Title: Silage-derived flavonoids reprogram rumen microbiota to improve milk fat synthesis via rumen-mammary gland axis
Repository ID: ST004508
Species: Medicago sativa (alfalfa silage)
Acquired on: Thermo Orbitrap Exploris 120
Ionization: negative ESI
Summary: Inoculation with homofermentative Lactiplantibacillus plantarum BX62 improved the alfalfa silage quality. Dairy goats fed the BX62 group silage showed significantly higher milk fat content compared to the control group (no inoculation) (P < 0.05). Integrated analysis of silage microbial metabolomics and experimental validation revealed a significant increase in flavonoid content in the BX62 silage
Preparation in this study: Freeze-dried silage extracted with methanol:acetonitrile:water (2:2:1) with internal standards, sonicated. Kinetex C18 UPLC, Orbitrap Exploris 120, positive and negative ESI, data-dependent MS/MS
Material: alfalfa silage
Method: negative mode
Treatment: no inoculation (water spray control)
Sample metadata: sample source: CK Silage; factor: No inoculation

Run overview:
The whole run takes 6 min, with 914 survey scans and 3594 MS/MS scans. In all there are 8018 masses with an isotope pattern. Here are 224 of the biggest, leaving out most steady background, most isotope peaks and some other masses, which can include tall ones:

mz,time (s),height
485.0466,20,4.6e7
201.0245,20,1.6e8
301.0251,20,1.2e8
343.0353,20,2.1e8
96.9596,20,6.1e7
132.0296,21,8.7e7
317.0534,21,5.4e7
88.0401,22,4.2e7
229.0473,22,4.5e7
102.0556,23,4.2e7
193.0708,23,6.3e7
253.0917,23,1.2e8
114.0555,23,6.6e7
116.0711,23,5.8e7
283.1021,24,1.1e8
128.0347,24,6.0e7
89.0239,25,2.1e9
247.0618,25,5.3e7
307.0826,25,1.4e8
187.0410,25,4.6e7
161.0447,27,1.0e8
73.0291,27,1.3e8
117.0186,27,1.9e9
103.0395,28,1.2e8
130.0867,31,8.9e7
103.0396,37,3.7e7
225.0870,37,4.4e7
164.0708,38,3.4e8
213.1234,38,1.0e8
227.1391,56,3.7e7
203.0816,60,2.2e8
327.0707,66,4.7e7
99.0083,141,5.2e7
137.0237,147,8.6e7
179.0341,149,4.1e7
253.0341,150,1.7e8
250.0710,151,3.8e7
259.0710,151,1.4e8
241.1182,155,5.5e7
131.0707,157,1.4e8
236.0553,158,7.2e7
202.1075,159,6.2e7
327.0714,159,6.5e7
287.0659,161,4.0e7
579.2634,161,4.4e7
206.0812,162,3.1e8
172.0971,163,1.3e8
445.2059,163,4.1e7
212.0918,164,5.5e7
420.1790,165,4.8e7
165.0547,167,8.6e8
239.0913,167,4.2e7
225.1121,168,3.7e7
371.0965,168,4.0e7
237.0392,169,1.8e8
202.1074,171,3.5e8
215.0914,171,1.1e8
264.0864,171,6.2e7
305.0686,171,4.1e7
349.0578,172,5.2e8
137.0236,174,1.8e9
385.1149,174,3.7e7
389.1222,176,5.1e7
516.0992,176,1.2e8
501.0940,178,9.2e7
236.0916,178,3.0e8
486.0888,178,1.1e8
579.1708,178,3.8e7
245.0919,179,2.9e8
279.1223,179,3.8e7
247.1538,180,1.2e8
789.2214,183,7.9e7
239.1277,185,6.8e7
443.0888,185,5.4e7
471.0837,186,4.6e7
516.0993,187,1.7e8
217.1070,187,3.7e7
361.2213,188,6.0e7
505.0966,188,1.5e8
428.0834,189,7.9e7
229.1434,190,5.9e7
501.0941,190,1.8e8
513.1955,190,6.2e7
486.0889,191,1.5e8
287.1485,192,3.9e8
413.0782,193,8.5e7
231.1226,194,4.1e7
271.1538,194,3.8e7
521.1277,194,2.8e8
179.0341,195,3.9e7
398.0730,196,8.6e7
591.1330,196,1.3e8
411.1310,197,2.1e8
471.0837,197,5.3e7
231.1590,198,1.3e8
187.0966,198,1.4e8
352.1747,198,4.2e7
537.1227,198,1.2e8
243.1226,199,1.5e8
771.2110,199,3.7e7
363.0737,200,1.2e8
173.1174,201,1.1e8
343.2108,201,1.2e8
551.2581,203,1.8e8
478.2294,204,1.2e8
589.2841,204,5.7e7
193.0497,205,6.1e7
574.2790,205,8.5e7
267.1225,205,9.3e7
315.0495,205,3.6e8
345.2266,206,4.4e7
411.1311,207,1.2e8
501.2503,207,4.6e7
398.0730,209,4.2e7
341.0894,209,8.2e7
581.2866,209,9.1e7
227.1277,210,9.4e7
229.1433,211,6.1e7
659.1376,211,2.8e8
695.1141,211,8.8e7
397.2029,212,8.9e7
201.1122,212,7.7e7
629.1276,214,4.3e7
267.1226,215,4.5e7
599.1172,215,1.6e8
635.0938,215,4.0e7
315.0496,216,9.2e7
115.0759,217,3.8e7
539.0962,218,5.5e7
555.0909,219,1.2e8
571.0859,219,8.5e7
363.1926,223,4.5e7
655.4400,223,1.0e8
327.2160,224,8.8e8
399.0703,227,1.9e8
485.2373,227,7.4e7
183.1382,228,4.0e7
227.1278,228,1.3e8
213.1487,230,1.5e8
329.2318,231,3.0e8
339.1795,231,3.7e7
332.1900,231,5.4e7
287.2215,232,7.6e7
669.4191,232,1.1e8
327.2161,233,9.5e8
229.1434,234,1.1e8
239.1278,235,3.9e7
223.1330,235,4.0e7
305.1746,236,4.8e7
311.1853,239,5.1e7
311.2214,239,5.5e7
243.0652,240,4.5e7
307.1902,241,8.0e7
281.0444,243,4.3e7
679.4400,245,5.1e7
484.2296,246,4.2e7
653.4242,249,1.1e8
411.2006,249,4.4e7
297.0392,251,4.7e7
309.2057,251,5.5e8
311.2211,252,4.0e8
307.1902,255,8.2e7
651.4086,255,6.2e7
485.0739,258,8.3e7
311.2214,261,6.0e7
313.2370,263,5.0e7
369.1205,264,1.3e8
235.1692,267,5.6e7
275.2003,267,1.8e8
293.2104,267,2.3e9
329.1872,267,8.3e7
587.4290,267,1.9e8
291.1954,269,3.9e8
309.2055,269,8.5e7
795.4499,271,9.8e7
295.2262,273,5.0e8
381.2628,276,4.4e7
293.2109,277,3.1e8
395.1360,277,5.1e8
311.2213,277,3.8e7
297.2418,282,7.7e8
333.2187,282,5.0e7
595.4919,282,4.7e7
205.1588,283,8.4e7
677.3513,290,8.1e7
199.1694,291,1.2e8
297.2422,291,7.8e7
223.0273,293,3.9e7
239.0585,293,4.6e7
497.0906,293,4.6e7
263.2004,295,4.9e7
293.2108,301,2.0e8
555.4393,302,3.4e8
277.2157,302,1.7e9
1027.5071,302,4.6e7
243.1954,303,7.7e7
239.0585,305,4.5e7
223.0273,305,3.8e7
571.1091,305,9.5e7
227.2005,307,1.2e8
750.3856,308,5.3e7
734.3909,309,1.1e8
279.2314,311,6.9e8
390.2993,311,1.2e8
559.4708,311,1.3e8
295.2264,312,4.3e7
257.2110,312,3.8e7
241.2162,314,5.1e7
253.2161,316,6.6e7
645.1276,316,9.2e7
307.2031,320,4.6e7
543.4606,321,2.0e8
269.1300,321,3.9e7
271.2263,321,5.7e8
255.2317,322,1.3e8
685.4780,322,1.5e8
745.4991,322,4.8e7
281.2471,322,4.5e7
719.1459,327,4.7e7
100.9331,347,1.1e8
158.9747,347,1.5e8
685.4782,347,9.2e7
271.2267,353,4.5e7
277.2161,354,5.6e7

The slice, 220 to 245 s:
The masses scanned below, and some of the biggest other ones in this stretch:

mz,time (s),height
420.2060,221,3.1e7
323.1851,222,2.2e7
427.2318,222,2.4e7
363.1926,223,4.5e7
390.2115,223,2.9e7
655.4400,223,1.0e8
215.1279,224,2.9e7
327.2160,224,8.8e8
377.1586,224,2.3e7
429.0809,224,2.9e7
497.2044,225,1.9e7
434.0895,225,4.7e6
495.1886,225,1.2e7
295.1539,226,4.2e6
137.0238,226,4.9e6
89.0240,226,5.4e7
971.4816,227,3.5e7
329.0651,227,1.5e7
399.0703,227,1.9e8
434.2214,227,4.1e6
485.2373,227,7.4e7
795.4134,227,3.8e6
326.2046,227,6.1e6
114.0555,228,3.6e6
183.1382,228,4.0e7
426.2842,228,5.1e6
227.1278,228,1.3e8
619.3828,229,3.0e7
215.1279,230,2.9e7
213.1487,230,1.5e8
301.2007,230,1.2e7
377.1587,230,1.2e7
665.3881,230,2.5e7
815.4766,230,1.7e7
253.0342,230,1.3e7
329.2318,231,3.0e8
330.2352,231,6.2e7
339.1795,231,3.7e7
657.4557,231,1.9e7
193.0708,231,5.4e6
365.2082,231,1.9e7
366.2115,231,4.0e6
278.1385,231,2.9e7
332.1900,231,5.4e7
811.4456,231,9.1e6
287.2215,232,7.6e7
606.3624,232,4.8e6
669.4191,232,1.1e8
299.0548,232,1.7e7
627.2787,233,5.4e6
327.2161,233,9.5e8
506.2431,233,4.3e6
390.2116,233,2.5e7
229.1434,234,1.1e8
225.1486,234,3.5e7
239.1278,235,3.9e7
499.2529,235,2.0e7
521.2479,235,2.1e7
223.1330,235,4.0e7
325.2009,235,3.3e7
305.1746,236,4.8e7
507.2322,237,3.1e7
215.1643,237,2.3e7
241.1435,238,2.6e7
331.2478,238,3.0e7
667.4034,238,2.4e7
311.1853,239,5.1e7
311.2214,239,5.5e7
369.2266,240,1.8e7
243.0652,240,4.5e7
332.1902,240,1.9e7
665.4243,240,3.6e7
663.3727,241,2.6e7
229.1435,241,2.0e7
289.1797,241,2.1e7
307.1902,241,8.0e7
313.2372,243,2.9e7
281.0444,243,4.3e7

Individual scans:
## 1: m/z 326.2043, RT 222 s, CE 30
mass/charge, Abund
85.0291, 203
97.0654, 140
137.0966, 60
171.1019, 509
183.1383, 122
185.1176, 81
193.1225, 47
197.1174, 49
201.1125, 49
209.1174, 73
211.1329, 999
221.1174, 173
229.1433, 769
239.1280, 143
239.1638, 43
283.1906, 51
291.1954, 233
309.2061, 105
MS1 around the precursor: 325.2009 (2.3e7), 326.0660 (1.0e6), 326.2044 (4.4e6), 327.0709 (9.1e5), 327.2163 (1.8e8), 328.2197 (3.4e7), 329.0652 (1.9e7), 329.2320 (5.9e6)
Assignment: C18H29O5-; most likely C18H30O5 as [M-H]-. No structure assigned. What was isolated is the M+1 isotope of that ion. Confidence 0.91.

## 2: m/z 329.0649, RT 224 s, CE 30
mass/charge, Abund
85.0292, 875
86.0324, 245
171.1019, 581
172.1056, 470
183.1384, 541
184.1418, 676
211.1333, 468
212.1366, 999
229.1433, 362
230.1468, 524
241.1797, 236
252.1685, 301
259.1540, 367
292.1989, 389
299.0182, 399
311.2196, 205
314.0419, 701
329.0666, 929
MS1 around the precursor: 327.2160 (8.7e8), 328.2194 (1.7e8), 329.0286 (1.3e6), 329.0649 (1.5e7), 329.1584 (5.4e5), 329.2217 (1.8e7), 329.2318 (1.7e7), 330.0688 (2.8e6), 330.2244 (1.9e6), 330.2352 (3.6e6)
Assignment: C17H13O7-; most likely C17H14O7 as [M-H]-. No structure assigned. The spectrum may be mixed.

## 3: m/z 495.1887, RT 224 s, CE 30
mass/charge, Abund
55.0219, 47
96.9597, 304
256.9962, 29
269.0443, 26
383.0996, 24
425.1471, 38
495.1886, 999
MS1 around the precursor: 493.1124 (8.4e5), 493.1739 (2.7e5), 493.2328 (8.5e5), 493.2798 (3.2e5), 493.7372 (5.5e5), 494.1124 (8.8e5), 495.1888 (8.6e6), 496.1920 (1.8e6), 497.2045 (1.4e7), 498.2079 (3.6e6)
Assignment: Best ion formula, uncertain: C21H35O11S-. Confidence 0.83.
Fragment ions:
  m/z 495.1886 precursor
  m/z 425.1471 C17H29O10S- loss of C4H6O
  m/z 383.0996 C14H23O10S-
  m/z 269.0443 C15H9O5-
  m/z 256.9962 C6H9O9S-
  m/z 96.9597 HO4S-

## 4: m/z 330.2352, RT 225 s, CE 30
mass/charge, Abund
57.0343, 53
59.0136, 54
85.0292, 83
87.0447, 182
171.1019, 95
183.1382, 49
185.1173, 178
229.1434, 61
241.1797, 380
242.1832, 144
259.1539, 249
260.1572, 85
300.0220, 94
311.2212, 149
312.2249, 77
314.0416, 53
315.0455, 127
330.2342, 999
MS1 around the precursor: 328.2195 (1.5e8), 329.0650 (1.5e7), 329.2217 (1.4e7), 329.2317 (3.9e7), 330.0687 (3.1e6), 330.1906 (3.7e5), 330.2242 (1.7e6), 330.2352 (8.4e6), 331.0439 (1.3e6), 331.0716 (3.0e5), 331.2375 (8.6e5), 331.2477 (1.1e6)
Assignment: Neutral losses: H2O to 312.2249. Fragments with one fitting formula: 87.0447 C4H7O2-, 85.0292 C4H5O2-, 59.0136 C2H3O2-, 57.0343 C3H5O-.

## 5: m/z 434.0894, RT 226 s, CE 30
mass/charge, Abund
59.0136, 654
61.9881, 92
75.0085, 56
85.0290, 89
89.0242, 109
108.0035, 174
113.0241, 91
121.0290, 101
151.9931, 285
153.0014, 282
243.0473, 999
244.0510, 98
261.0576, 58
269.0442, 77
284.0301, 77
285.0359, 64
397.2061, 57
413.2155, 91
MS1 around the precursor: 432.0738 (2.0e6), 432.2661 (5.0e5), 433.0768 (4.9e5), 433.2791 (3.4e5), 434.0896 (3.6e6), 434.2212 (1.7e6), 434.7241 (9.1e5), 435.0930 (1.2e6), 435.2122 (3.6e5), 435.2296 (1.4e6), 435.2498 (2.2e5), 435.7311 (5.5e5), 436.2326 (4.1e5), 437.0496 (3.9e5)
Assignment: Ranked ion formulas (unconfirmed): C20H20NO8S- 0.59. Assuming C20H20NO8S-: fragment formulas: 269.0442 C15H9O5-, 261.0576 C14H13O3S-, 243.0473 C14H11O2S-, 153.0014 C7H5O2S-, 121.0290 C7H5O2-, 113.0241 C5H5O3-, 89.0242 C3H5O3-, 85.0290 C4H5O2-, 75.0085 C2H3O3-, 59.0136 C2H3O2-.

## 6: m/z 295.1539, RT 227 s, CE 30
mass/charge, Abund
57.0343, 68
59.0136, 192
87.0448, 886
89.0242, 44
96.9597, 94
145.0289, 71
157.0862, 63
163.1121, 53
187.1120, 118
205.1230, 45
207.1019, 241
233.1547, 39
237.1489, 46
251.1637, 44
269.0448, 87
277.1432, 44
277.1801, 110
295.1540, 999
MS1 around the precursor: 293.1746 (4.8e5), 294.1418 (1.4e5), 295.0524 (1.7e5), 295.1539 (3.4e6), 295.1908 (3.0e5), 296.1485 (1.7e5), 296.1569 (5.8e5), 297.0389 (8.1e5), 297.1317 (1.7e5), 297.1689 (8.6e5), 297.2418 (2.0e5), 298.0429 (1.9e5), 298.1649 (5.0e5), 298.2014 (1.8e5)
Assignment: Ion formula C16H23O5-; adduct and structure open. Confidence 0.98.
Fragment ions:
  m/z 295.1540 precursor
  m/z 277.1432 C16H21O4- loss of H2O
  m/z 251.1637 C15H23O3- loss of CO2
  m/z 237.1489 C14H21O3- loss of C2H2O2
  m/z 233.1547 C15H21O2- loss of CH2O3
  m/z 207.1019 C12H15O3- loss of C4H8O2
  m/z 205.1230 C13H17O2- loss of C3H6O3
  m/z 187.1120 C13H15O-
  m/z 163.1121 C11H15O-
  m/z 157.0862 C8H13O3-
  m/z 145.0289 C9H5O2-
  m/z 89.0242 C3H5O3-
  m/z 87.0448 C4H7O2-
  m/z 59.0136 C2H3O2-
  m/z 57.0343 C3H5O-

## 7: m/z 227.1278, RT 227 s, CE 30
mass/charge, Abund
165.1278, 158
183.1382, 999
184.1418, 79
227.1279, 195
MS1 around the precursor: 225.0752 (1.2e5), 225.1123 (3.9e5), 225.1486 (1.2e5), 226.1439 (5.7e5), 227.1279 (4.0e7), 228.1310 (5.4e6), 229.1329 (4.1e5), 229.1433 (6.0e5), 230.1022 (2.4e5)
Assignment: Ion formula C12H19O4-; adduct and structure open. Confidence 1.00. Likely class: Fatty Acyls.
Fragment ions:
  m/z 227.1279 precursor
  m/z 183.1382 C11H19O2- loss of CO2
  m/z 165.1278 C11H17O- loss of CH2O3

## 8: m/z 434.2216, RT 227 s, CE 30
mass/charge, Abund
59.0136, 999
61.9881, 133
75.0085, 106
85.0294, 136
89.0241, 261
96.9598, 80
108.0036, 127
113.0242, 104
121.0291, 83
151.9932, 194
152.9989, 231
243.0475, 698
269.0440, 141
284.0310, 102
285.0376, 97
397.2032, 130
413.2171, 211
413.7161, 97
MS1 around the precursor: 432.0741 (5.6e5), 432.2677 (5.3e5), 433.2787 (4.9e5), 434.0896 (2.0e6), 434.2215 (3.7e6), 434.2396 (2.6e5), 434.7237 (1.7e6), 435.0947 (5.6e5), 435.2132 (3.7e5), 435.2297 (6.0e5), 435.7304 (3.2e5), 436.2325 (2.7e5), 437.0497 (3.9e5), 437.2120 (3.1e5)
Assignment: Fragments with one fitting formula: 113.0242 C5H5O3-, 89.0241 C3H5O3-, 85.0294 C4H5O2-, 75.0085 C2H3O3-, 59.0136 C2H3O2-. The spectrum may be mixed.

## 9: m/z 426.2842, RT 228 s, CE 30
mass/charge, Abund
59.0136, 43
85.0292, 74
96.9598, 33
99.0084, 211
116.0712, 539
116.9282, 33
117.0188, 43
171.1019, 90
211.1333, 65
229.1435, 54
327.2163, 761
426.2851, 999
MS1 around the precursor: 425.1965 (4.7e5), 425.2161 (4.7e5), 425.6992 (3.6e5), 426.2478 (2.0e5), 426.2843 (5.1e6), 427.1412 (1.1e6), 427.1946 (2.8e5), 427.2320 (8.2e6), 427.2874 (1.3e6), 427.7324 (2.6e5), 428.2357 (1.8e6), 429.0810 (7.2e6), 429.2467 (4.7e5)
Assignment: Ion formula C23H40NO6-; adduct and structure open. Confidence 0.99.
Fragment ions:
  m/z 426.2851 precursor
  m/z 327.2163 C18H31O5- loss of C5H9NO
  m/z 229.1435 C12H21O4-
  m/z 211.1333 C12H19O3-
  m/z 171.1019 C9H15O3-
  m/z 117.0188 C4H5O4-
  m/z 116.0712 C5H10NO2-
  m/z 99.0084 C4H3O3-
  m/z 85.0292 C4H5O2-
  m/z 59.0136 C2H3O2-

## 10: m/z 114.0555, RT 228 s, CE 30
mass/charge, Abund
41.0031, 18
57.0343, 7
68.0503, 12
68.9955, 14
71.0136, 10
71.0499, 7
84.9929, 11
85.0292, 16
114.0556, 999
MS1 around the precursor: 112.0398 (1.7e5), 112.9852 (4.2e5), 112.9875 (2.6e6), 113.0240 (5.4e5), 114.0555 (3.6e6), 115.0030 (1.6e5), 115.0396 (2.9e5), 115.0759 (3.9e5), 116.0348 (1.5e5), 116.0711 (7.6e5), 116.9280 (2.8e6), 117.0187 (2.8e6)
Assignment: Ion formula C5H8NO2-; adduct and structure open. Confidence 0.99.
Fragment ions:
  m/z 114.0556 precursor
  m/z 85.0292 C4H5O2- loss of CH3N
  m/z 71.0499 C4H7O- loss of HNCO
  m/z 71.0136 C3H3O2- loss of C2H5N
  m/z 68.0503 C4H6N- loss of CH2O2
  m/z 57.0343 C3H5O- loss of C2H3NO
  m/z 41.0031 C2HO- loss of C3H7NO

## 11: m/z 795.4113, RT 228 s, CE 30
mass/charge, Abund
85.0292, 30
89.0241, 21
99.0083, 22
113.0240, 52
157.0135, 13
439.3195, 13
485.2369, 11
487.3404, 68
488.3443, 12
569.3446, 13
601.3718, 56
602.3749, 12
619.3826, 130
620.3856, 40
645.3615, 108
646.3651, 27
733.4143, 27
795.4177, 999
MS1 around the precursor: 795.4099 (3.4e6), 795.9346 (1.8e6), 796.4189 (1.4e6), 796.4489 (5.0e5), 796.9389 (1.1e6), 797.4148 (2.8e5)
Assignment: Fragments with one fitting formula: 157.0135 C6H5O5-, 113.0240 C5H5O3-, 99.0083 C4H3O3-, 89.0241 C3H5O3-, 85.0292 C4H5O2-.

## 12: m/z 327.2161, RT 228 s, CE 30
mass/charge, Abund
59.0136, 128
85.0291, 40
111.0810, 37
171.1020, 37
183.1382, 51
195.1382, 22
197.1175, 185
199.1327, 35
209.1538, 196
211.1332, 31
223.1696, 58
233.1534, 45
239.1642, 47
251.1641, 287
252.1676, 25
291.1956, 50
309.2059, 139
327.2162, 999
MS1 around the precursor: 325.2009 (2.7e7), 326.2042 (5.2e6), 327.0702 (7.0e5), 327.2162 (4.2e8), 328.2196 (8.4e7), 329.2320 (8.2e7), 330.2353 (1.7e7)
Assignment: Ion formula C18H31O5-; adduct and structure open. Confidence 1.00. Likely class: Fatty Acyls.
Fragment ions:
  m/z 327.2162 precursor
  m/z 309.2059 C18H29O4- loss of H2O
  m/z 291.1956 C18H27O3- loss of 2 H2O
  m/z 251.1641 C15H23O3- loss of C3H8O2
  m/z 239.1642 C14H23O3- loss of C4H8O2
  m/z 233.1534 C15H21O2-
  m/z 223.1696 C14H23O2-
  m/z 211.1332 C12H19O3-
  m/z 209.1538 C13H21O2-
  m/z 199.1327 C11H19O3-
  m/z 197.1175 C11H17O3-
  m/z 195.1382 C12H19O2-
  m/z 183.1382 C11H19O2-
  m/z 171.1020 C9H15O3-
  m/z 111.0810 C7H11O-
  m/z 85.0291 C4H5O2-
  m/z 59.0136 C2H3O2-

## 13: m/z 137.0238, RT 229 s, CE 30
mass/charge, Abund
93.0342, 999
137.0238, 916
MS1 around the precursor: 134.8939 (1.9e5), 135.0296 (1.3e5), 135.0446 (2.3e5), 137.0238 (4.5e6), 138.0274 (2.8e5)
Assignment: C7H5O3-; most likely C7H6O3 as [M-H]-. No structure assigned. Confidence 0.99.
Possible structures for C7H6O3 [M-H]- (probability):
  12% 4-Hydroxybenzoic acid, O=C(O)c1ccc(O)cc1
  12% Salicylic acid, O=C(O)c1ccccc1O
  3% 3-oxocyclohexa-1,4-diene-1-carboxylic acid, O=C1C=CCC(C(=O)O)=C1
  73% not listed
Fragment ions:
  m/z 137.0238 precursor
  m/z 93.0342 C6H5O- loss of CO2

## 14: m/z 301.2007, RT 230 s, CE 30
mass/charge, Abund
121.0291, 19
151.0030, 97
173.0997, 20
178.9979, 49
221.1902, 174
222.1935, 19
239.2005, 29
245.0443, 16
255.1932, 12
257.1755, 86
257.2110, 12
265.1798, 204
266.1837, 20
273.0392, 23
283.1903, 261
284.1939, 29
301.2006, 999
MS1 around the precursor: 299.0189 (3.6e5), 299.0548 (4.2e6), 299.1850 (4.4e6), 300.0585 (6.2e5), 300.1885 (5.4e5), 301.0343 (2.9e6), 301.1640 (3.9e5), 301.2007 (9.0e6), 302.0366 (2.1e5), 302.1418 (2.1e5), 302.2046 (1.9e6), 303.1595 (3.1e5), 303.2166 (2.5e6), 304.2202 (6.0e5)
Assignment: Ion formula C16H29O5-; adduct and structure open. Confidence 1.00. Likely class: Fatty Acyls.
Fragment ions:
  m/z 301.2006 precursor
  m/z 283.1903 C16H27O4- loss of H2O
  m/z 265.1798 C16H25O3- loss of 2 H2O
  m/z 257.2110 C15H29O3- loss of CO2
  m/z 257.1755 C14H25O4- loss of C2H4O
  m/z 239.2005 C15H27O2- loss of CH2O3
  m/z 221.1902 C15H25O- loss of CH4O4
  m/z 121.0291 C7H5O2-

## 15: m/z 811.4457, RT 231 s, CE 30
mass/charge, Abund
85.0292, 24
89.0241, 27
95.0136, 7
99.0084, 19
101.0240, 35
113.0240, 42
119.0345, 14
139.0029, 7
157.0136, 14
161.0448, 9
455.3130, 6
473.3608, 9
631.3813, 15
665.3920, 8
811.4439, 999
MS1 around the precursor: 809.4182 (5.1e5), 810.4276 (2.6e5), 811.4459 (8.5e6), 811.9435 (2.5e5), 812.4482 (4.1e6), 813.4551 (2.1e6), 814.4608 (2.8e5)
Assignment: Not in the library, but it fragments like Zingibroside R1 (CC1(C)CCC2(C(=O)O)CCC3(C)C(=CCC4C5(C)CCC(OC6OC(C(=O)O)C(O)C(O)C6OC6OC(CO)C(O)C(O)C6O)C(C)(C)C5CCC43C)C2C1) offset by +18.0106 = +H2O. Ion formula C42H67O15-. The link is tentative.
Fragment ions:
  m/z 811.4439 precursor
  m/z 631.3813 C36H55O9-
  m/z 473.3608 C30H49O4-
  m/z 161.0448 C6H9O5-
  m/z 157.0136 C6H5O5-
  m/z 119.0345 C4H7O4-
  m/z 113.0240 C5H5O3-
  m/z 101.0240 C4H5O3-
  m/z 99.0084 C4H3O3-
  m/z 95.0136 C5H3O2-
  m/z 89.0241 C3H5O3-
  m/z 85.0292 C4H5O2-

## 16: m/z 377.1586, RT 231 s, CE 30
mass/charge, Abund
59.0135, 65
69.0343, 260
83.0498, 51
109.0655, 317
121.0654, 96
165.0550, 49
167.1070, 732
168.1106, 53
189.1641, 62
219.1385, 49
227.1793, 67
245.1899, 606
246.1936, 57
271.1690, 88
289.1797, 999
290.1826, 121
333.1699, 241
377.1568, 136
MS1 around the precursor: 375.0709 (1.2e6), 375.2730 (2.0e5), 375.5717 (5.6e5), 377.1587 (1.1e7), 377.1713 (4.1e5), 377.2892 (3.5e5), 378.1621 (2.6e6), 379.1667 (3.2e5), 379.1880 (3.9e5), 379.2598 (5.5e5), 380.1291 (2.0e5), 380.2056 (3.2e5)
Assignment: C20H25O7-; most likely C20H26O7 as [M-H]-. No structure assigned. Confidence 0.99.
Fragment ions:
  m/z 377.1568 precursor
  m/z 333.1699 C19H25O5- loss of CO2
  m/z 289.1797 C18H25O3- loss of C2O4
  m/z 271.1690 C18H23O2-
  m/z 245.1899 C17H25O-
  m/z 227.1793 C17H23-
  m/z 219.1385 C14H19O2-
  m/z 189.1641 C14H21-
  m/z 167.1070 C10H15O2-
  m/z 165.0550 C9H9O3-
  m/z 121.0654 C8H9O-
  m/z 109.0655 C7H9O-
  m/z 83.0498 C5H7O-
  m/z 69.0343 C4H5O-
  m/z 59.0135 C2H3O2-

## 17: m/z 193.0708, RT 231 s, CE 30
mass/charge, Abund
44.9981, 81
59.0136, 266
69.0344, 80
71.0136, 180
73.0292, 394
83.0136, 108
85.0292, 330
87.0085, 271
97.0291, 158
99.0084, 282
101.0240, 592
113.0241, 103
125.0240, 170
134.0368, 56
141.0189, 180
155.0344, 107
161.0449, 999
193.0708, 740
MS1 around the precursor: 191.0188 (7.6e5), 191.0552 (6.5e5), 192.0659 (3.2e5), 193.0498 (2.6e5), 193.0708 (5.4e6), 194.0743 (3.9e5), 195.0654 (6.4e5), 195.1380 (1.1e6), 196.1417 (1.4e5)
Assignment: C7H14O6, [M-H]-: Quebrachitol or an isomer (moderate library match). COC1C(O)C(O)C(O)C(O)C1O Stereochemistry is not determined. Belongs to Organic oxygen compounds / Organooxygen compounds.
Fragment ions:
  m/z 193.0708 precursor
  m/z 161.0449 C6H9O5- loss of CH4O
  m/z 141.0189 C6H5O4-
  m/z 125.0240 C6H5O3-
  m/z 113.0241 C5H5O3-
  m/z 101.0240 C4H5O3- loss of C3H8O3
  m/z 99.0084 C4H3O3-
  m/z 97.0291 C5H5O2-
  m/z 87.0085 C3H3O3-
  m/z 85.0292 C4H5O2-
  m/z 83.0136 C4H3O2-
  m/z 73.0292 C3H5O2-
  m/z 71.0136 C3H3O2-
  m/z 69.0344 C4H5O-
  m/z 59.0136 C2H3O2-

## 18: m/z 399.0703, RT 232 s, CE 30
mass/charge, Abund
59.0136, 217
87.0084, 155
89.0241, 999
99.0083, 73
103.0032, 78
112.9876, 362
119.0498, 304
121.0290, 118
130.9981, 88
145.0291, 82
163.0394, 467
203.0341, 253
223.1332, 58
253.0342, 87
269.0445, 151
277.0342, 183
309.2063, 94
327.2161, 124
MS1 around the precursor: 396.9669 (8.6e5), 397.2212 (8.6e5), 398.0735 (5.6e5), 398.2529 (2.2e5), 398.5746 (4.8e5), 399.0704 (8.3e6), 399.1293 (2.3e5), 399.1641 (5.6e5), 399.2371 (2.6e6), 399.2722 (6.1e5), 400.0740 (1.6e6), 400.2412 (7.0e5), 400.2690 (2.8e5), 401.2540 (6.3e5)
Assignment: C20H15O9-; most likely C20H16O9 as [M-H]-. No structure assigned. Confidence 0.99.
Fragment ions:
  m/z 277.0342 C13H9O7-
  m/z 269.0445 C15H9O5-
  m/z 253.0342 C11H9O7-
  m/z 203.0341 C11H7O4-
  m/z 163.0394 C9H7O3-
  m/z 145.0291 C9H5O2-
  m/z 130.9981 C4H3O5-
  m/z 121.0290 C7H5O2-
  m/z 119.0498 C8H7O-
  m/z 112.9876 C4HO4-
  m/z 103.0032 C3H3O4-
  m/z 99.0083 C4H3O3-
  m/z 89.0241 C3H5O3-
  m/z 87.0084 C3H3O3-
  m/z 59.0136 C2H3O2-

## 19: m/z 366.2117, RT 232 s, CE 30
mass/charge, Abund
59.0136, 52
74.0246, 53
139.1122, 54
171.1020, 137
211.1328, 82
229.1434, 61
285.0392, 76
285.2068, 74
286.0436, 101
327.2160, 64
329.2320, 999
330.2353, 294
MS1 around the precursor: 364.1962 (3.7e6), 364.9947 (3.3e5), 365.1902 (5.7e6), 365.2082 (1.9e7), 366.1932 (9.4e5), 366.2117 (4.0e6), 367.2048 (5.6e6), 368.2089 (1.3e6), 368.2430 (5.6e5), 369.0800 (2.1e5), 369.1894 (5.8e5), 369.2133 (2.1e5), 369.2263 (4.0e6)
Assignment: Fragments with one fitting formula: 171.1020 C9H15O3-, 139.1122 C9H15O-, 74.0246 C2H4NO2-, 59.0136 C2H3O2-.

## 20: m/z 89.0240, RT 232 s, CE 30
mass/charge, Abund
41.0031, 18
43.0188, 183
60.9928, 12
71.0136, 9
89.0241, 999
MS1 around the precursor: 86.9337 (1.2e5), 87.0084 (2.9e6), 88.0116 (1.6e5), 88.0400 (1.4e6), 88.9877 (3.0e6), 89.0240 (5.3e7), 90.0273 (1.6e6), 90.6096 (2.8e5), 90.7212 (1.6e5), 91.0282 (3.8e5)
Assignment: Ion formula C3H5O3-; adduct and structure open. May be an in-source fragment. Confidence 1.00.
Fragment ions:
  m/z 89.0241 precursor
  m/z 71.0136 C3H3O2- loss of H2O
  m/z 60.9928 CHO3- loss of C2H4
  m/z 43.0188 C2H3O- loss of CH2O2
  m/z 41.0031 C2HO- loss of CH4O2

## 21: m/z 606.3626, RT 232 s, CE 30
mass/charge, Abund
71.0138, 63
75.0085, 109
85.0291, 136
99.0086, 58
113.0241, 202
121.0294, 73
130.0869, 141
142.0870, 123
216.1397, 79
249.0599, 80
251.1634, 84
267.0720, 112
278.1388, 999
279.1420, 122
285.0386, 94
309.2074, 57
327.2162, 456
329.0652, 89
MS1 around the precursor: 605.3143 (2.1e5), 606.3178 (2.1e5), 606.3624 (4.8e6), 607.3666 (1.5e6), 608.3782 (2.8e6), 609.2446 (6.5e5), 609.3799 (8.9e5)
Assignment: Fragments with one fitting formula: 142.0870 C7H12NO2-, 130.0869 C6H12NO2-, 113.0241 C5H5O3-, 99.0086 C4H3O3-, 85.0291 C4H5O2-, 75.0085 C2H3O3-, 71.0138 C3H3O2-.

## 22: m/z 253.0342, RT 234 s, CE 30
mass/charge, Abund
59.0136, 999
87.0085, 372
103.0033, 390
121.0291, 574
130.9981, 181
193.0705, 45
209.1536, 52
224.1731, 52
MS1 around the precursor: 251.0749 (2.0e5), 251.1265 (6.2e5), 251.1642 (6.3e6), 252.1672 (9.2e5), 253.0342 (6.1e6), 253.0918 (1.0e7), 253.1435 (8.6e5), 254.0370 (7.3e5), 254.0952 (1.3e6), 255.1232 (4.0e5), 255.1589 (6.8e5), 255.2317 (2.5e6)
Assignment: Tentatively Benzoyl meso-tartaric acid, O=C(OC(C(=O)O)C(O)C(=O)O)c1ccccc1 (C11H10O7, [M-H]-). Confidence 0.66. Likely class: Benzene and substituted derivatives. The spectrum may be mixed.
Possible structures for C11H10O7 [M-H]- (probability):
  66% Benzoyl meso-tartaric acid, O=C(OC(C(=O)O)C(O)C(=O)O)c1ccccc1
  8% 4-benzoyloxy-2,3-dihydroxy-4-oxobutanoic acid, O=C(OC(=O)C(O)C(O)C(=O)O)c1ccccc1
  26% not listed
Fragment ions:
  m/z 130.9981 C4H3O5-
  m/z 121.0291 C7H5O2-
  m/z 103.0033 C3H3O4-
  m/z 87.0085 C3H3O3-
  m/z 59.0136 C2H3O2-

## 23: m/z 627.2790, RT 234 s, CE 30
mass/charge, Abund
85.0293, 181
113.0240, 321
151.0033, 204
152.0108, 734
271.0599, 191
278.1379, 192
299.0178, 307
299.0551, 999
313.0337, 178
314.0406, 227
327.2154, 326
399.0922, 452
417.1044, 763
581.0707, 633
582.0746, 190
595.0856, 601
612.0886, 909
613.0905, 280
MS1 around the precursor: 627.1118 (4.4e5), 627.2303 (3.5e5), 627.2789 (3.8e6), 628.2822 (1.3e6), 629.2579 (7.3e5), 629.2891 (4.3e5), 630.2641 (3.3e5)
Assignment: Fragments with one fitting formula: 113.0240 C5H5O3-, 85.0293 C4H5O2-.

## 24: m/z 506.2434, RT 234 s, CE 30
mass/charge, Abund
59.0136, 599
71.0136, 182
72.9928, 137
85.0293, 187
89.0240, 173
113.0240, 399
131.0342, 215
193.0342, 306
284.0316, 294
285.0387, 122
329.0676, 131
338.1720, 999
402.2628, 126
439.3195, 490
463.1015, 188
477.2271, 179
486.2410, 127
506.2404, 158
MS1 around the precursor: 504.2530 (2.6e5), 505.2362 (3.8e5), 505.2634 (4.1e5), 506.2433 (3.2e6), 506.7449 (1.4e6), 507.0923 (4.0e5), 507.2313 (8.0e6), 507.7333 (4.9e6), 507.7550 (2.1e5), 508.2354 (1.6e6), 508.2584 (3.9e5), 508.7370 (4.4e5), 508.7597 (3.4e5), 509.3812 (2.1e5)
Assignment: Fragments with one fitting formula: 131.0342 C5H7O4-, 113.0240 C5H5O3-, 89.0240 C3H5O3-, 85.0293 C4H5O2-, 72.9928 C2HO3-, 71.0136 C3H3O2-, 59.0136 C2H3O2-.

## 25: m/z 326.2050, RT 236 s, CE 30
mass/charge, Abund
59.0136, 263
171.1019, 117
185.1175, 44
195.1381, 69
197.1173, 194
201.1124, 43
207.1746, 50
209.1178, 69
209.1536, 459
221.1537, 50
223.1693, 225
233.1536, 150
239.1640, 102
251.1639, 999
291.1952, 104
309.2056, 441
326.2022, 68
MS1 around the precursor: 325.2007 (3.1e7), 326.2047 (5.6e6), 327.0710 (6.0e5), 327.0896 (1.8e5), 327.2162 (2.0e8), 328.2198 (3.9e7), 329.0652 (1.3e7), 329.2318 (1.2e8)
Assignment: Fragments with one fitting formula: 171.1019 C9H15O3-, 59.0136 C2H3O2-.

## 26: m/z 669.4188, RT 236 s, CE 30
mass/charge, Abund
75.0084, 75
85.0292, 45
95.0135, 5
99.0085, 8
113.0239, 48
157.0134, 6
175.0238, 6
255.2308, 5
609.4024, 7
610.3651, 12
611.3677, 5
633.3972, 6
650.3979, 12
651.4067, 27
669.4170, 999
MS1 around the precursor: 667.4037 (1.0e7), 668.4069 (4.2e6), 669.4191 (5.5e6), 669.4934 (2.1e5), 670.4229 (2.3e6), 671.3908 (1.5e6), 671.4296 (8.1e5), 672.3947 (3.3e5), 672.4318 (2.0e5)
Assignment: C36H61O11-; most likely C36H62O11 as [M-H]-. No structure assigned. Confidence 0.96.
Fragment ions:
  m/z 669.4170 precursor
  m/z 651.4067 C36H59O10- loss of H2O
  m/z 633.3972 C36H57O9- loss of 2 H2O
  m/z 175.0238 C6H7O6-
  m/z 157.0134 C6H5O5-
  m/z 113.0239 C5H5O3-
  m/z 99.0085 C4H3O3-
  m/z 95.0135 C5H3O2-
  m/z 85.0292 C4H5O2-
  m/z 75.0084 C2H3O3-

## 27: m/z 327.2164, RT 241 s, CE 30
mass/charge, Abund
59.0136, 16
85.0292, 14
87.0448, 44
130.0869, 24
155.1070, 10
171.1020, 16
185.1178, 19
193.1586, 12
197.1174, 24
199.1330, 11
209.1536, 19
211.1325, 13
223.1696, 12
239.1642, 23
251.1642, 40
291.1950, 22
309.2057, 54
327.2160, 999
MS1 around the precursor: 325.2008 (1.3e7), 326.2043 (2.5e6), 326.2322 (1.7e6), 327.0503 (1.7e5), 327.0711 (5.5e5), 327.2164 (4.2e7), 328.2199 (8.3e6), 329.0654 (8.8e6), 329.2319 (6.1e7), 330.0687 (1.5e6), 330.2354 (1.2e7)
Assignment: Ion formula C18H31O5-; adduct and structure open. Confidence 1.00.
Fragment ions:
  m/z 327.2160 precursor
  m/z 309.2057 C18H29O4- loss of H2O
  m/z 291.1950 C18H27O3- loss of 2 H2O
  m/z 251.1642 C15H23O3- loss of C3H8O2
  m/z 239.1642 C14H23O3- loss of C4H8O2
  m/z 223.1696 C14H23O2-
  m/z 211.1325 C12H19O3-
  m/z 209.1536 C13H21O2-
  m/z 199.1330 C11H19O3-
  m/z 197.1174 C11H17O3-
  m/z 193.1586 C13H21O-
  m/z 185.1178 C10H17O3-
  m/z 171.1020 C9H15O3-
  m/z 155.1070 C9H15O2-
  m/z 87.0448 C4H7O2-
  m/z 85.0292 C4H5O2-
  m/z 59.0136 C2H3O2-

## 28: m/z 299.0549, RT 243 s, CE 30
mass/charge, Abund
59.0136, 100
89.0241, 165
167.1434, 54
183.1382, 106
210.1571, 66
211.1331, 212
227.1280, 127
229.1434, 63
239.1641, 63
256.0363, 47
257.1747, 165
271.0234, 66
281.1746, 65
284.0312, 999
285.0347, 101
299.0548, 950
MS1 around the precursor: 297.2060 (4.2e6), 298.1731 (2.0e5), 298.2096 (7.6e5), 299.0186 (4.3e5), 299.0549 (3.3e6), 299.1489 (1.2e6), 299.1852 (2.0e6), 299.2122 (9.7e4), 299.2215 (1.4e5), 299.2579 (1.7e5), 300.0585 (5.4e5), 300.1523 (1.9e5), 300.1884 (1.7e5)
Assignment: C16H11O6-; most likely C16H12O6 as [M-H]-. No structure assigned. Confidence 0.95.
Possible structures for C16H12O6 [M-H]- (probability):
  10% COc1ccc(C=C2Oc3cc(O)cc(O)c3C2=O)cc1O
  90% not listed
Fragment ions:
  m/z 299.0548 precursor
  m/z 284.0312 C15H8O6-•
  m/z 59.0136 C2H3O2-

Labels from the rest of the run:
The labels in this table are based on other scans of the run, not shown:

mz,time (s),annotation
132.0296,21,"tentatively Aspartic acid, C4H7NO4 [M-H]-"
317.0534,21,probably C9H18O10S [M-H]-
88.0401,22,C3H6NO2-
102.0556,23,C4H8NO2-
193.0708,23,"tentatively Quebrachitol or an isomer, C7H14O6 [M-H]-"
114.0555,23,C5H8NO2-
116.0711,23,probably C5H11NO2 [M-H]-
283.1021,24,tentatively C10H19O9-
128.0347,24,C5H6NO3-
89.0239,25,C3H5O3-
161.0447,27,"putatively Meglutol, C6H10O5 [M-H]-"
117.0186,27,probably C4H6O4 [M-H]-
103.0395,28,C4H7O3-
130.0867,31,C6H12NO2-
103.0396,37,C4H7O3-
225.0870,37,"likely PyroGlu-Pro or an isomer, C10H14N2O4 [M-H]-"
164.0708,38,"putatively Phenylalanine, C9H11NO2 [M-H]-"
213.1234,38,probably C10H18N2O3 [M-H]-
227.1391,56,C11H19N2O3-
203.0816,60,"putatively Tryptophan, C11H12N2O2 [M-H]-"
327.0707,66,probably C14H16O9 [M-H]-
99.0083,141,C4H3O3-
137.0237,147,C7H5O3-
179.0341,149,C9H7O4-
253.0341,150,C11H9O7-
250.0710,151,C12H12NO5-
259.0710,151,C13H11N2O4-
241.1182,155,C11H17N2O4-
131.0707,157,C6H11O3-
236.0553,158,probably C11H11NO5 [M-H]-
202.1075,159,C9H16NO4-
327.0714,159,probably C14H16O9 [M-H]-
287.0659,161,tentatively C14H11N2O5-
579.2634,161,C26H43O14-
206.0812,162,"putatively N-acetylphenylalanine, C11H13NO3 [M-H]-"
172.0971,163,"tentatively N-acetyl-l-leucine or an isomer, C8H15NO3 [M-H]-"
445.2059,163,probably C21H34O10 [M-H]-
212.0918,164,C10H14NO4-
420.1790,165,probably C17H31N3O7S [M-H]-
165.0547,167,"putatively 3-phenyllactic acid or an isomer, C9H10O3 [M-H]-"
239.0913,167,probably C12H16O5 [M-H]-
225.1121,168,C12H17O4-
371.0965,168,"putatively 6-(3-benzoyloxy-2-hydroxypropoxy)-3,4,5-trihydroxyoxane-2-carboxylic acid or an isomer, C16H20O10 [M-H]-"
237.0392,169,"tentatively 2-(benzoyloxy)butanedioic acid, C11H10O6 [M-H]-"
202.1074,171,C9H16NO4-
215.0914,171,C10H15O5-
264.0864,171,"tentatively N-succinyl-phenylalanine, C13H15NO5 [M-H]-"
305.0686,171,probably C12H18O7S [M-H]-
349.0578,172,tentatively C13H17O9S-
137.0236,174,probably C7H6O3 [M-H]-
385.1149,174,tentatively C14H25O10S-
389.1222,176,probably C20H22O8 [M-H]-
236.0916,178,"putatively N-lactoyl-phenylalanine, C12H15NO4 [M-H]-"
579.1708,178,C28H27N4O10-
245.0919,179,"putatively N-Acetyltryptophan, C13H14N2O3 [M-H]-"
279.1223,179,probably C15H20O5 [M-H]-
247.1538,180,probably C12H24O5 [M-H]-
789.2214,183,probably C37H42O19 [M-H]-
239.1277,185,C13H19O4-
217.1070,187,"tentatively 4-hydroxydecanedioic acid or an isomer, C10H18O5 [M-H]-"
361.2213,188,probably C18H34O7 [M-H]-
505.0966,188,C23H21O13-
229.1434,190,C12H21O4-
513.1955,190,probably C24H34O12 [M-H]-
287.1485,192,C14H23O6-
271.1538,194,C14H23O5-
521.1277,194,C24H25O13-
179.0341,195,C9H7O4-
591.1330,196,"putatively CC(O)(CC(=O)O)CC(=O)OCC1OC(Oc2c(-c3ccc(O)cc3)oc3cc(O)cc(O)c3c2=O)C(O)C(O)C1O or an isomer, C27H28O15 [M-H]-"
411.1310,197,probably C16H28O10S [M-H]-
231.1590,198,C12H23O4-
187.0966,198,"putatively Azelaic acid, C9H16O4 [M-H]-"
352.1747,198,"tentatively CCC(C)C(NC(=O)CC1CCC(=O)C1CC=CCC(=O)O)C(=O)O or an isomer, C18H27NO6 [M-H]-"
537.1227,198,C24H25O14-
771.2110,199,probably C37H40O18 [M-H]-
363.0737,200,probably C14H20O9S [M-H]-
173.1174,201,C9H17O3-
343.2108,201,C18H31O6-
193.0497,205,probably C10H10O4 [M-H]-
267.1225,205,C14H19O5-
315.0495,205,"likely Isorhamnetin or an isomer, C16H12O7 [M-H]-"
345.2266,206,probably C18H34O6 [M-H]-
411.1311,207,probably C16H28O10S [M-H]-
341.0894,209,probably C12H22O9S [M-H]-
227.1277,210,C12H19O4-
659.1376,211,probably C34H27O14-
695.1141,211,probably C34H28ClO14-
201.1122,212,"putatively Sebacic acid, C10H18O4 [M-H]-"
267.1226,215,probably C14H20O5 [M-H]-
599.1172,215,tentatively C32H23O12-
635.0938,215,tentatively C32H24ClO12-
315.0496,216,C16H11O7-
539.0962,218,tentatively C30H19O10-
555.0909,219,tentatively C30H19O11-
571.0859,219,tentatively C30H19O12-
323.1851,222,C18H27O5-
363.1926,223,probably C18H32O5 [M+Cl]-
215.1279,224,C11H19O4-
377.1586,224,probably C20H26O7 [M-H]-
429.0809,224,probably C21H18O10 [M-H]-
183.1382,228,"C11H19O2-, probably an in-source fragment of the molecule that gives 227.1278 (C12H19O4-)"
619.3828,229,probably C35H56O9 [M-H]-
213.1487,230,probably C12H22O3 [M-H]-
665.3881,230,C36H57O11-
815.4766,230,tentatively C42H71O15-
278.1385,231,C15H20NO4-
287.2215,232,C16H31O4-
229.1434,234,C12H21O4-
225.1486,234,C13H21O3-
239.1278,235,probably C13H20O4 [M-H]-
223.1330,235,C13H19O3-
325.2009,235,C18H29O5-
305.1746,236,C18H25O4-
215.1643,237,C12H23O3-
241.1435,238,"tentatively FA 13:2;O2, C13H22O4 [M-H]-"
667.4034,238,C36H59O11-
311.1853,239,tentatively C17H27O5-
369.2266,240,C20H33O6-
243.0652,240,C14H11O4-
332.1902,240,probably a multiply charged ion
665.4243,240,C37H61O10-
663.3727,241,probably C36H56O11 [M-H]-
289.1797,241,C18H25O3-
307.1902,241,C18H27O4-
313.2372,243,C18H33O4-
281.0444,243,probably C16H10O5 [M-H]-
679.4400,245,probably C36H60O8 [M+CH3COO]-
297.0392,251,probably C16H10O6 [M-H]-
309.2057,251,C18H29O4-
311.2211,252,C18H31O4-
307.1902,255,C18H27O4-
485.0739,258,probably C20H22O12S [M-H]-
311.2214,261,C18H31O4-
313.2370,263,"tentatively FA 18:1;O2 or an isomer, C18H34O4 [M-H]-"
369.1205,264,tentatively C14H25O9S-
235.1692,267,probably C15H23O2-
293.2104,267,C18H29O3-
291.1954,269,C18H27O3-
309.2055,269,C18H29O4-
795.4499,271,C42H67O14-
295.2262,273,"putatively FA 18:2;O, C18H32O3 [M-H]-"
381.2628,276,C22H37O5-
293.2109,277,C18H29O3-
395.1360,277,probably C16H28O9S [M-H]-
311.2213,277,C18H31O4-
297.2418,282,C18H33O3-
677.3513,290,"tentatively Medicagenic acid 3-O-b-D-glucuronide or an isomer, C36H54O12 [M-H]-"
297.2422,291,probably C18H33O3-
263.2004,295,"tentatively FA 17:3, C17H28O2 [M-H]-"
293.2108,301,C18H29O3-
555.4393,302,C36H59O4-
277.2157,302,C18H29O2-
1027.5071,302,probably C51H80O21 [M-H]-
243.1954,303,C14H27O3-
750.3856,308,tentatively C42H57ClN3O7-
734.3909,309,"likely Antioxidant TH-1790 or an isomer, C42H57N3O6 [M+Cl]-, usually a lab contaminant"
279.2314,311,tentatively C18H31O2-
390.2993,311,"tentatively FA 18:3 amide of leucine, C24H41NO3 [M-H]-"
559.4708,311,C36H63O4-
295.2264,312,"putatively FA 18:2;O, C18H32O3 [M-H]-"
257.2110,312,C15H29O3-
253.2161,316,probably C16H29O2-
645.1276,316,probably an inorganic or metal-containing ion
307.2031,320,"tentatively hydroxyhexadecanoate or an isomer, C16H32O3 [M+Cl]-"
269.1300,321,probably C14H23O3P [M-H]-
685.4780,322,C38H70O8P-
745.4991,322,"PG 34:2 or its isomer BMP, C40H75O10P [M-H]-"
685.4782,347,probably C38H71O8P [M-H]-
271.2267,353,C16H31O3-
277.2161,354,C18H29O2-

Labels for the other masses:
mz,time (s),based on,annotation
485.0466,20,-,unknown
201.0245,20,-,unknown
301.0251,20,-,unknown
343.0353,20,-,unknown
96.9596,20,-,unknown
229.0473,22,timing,probably [M+Cl]- of the molecule that gives 193.0708 (tentatively Quebrachitol or an isomer)
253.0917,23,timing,probably [M+CH3COO]- of the molecule that gives 193.0708 (tentatively Quebrachitol or an isomer)
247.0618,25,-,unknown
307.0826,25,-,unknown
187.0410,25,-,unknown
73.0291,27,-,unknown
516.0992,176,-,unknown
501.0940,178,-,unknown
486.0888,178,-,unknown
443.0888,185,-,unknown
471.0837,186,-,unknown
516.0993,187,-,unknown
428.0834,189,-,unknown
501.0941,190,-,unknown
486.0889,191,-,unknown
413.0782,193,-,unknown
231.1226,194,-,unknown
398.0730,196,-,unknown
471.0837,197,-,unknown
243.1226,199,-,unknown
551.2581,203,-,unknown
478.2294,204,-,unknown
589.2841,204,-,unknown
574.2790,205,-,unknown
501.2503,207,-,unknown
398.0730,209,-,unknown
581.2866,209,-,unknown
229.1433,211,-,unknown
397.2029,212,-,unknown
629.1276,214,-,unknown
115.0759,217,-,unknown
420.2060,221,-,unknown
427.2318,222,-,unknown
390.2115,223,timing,probably [M+NO3]- of the molecule that gives 363.1926 (C18H32O5)
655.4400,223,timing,probably [2M-H]- of the molecule that gives 363.1926 (C18H32O5)
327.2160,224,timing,probably [M-H]- of the molecule that gives 363.1926 (C18H32O5)
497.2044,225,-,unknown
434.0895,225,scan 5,unknown
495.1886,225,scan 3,tentatively C21H35O11S-
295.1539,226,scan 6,C16H23O5-
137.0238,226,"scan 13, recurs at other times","probably C7H6O3 [M-H]- (perhaps background, or a peak's tail)"
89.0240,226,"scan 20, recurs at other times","C3H5O3- (perhaps background, or a peak's tail)"
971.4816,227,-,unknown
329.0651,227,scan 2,probably C17H14O7 [M-H]- (the spectrum may be mixed)
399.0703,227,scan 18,probably C20H16O9 [M-H]-
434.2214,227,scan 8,unknown
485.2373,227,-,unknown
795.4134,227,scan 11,unknown
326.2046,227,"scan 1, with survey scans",probably an isotope peak of 325.2009
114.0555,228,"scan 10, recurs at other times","C5H8NO2- (perhaps background, or a peak's tail)"
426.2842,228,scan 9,C23H40NO6-
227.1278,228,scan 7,C12H19O4-
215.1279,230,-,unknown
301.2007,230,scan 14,C16H29O5-
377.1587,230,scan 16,probably C20H26O7 [M-H]-
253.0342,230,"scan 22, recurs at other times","tentatively Benzoyl meso-tartaric acid, C11H10O7 [M-H]- (the spectrum may be mixed) (perhaps background, or a peak's tail)"
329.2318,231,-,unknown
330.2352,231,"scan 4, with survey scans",probably an isotope peak of 329.2318
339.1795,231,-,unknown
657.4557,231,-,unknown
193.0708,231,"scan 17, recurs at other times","tentatively Quebrachitol or an isomer, C7H14O6 [M-H]- (perhaps background, or a peak's tail)"
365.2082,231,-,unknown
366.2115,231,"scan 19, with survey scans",probably an isotope peak of 365.2082
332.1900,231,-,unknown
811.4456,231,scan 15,C42H67O15-
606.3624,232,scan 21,unknown
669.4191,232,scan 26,probably C36H62O11 [M-H]-
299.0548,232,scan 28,probably C16H12O6 [M-H]-
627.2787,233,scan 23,unknown
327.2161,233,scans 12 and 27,C18H31O5-
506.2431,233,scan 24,unknown
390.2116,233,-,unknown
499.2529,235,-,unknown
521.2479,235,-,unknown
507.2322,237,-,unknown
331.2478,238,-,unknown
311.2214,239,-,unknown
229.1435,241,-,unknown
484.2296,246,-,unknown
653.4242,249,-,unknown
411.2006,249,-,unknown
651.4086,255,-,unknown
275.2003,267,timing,probably [M-H-H2O]- of the molecule that gives 293.2104 (C18H30O3)
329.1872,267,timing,probably [M+Cl]- of the molecule that gives 293.2104 (C18H30O3)
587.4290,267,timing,probably [2M-H]- of the molecule that gives 293.2104 (C18H30O3)
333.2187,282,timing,probably [M+Cl]- of the molecule that gives 297.2418 (C18H34O3)
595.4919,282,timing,probably [2M-H]- of the molecule that gives 297.2418 (C18H34O3)
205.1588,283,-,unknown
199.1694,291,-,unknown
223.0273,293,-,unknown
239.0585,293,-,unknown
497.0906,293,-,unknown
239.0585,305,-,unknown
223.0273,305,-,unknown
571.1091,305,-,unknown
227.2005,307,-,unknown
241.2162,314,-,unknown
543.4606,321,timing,probably [2M-H]- of the molecule that gives 307.2031 (tentatively hydroxyhexadecanoate or an isomer)
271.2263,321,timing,probably [M-H]- of the molecule that gives 307.2031 (tentatively hydroxyhexadecanoate or an isomer)
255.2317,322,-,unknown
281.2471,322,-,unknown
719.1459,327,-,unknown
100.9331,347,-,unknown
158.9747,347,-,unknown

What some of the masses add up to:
- At 23 s, 3 masses probably come from one molecule, tentatively Quebrachitol or an isomer (C7H14O6): 193.0708 [M-H]-, 253.0917 [M+CH3COO]- and 229.0473 [M+Cl]-.
- At 223 s, 4 masses probably come from one molecule, C18H32O5: 363.1926 [M+Cl]-, 327.2160 [M-H]-, 390.2115 [M+NO3]- and 655.4400 [2M-H]-.
- At 267 s, 4 masses probably come from one molecule, C18H30O3: 293.2104 [M-H]-, 329.1872 [M+Cl]-, 275.2003 [M-H-H2O]- and 587.4290 [2M-H]-.
- At 282 s, 3 masses probably come from one molecule, C18H34O3: 297.2418 [M-H]-, 333.2187 [M+Cl]- and 595.4919 [2M-H]-.
- At 320 s, 3 masses probably come from one molecule, tentatively hydroxyhexadecanoate or an isomer (C16H32O3): 307.2031 [M+Cl]-, 271.2263 [M-H]- and 543.4606 [2M-H]-.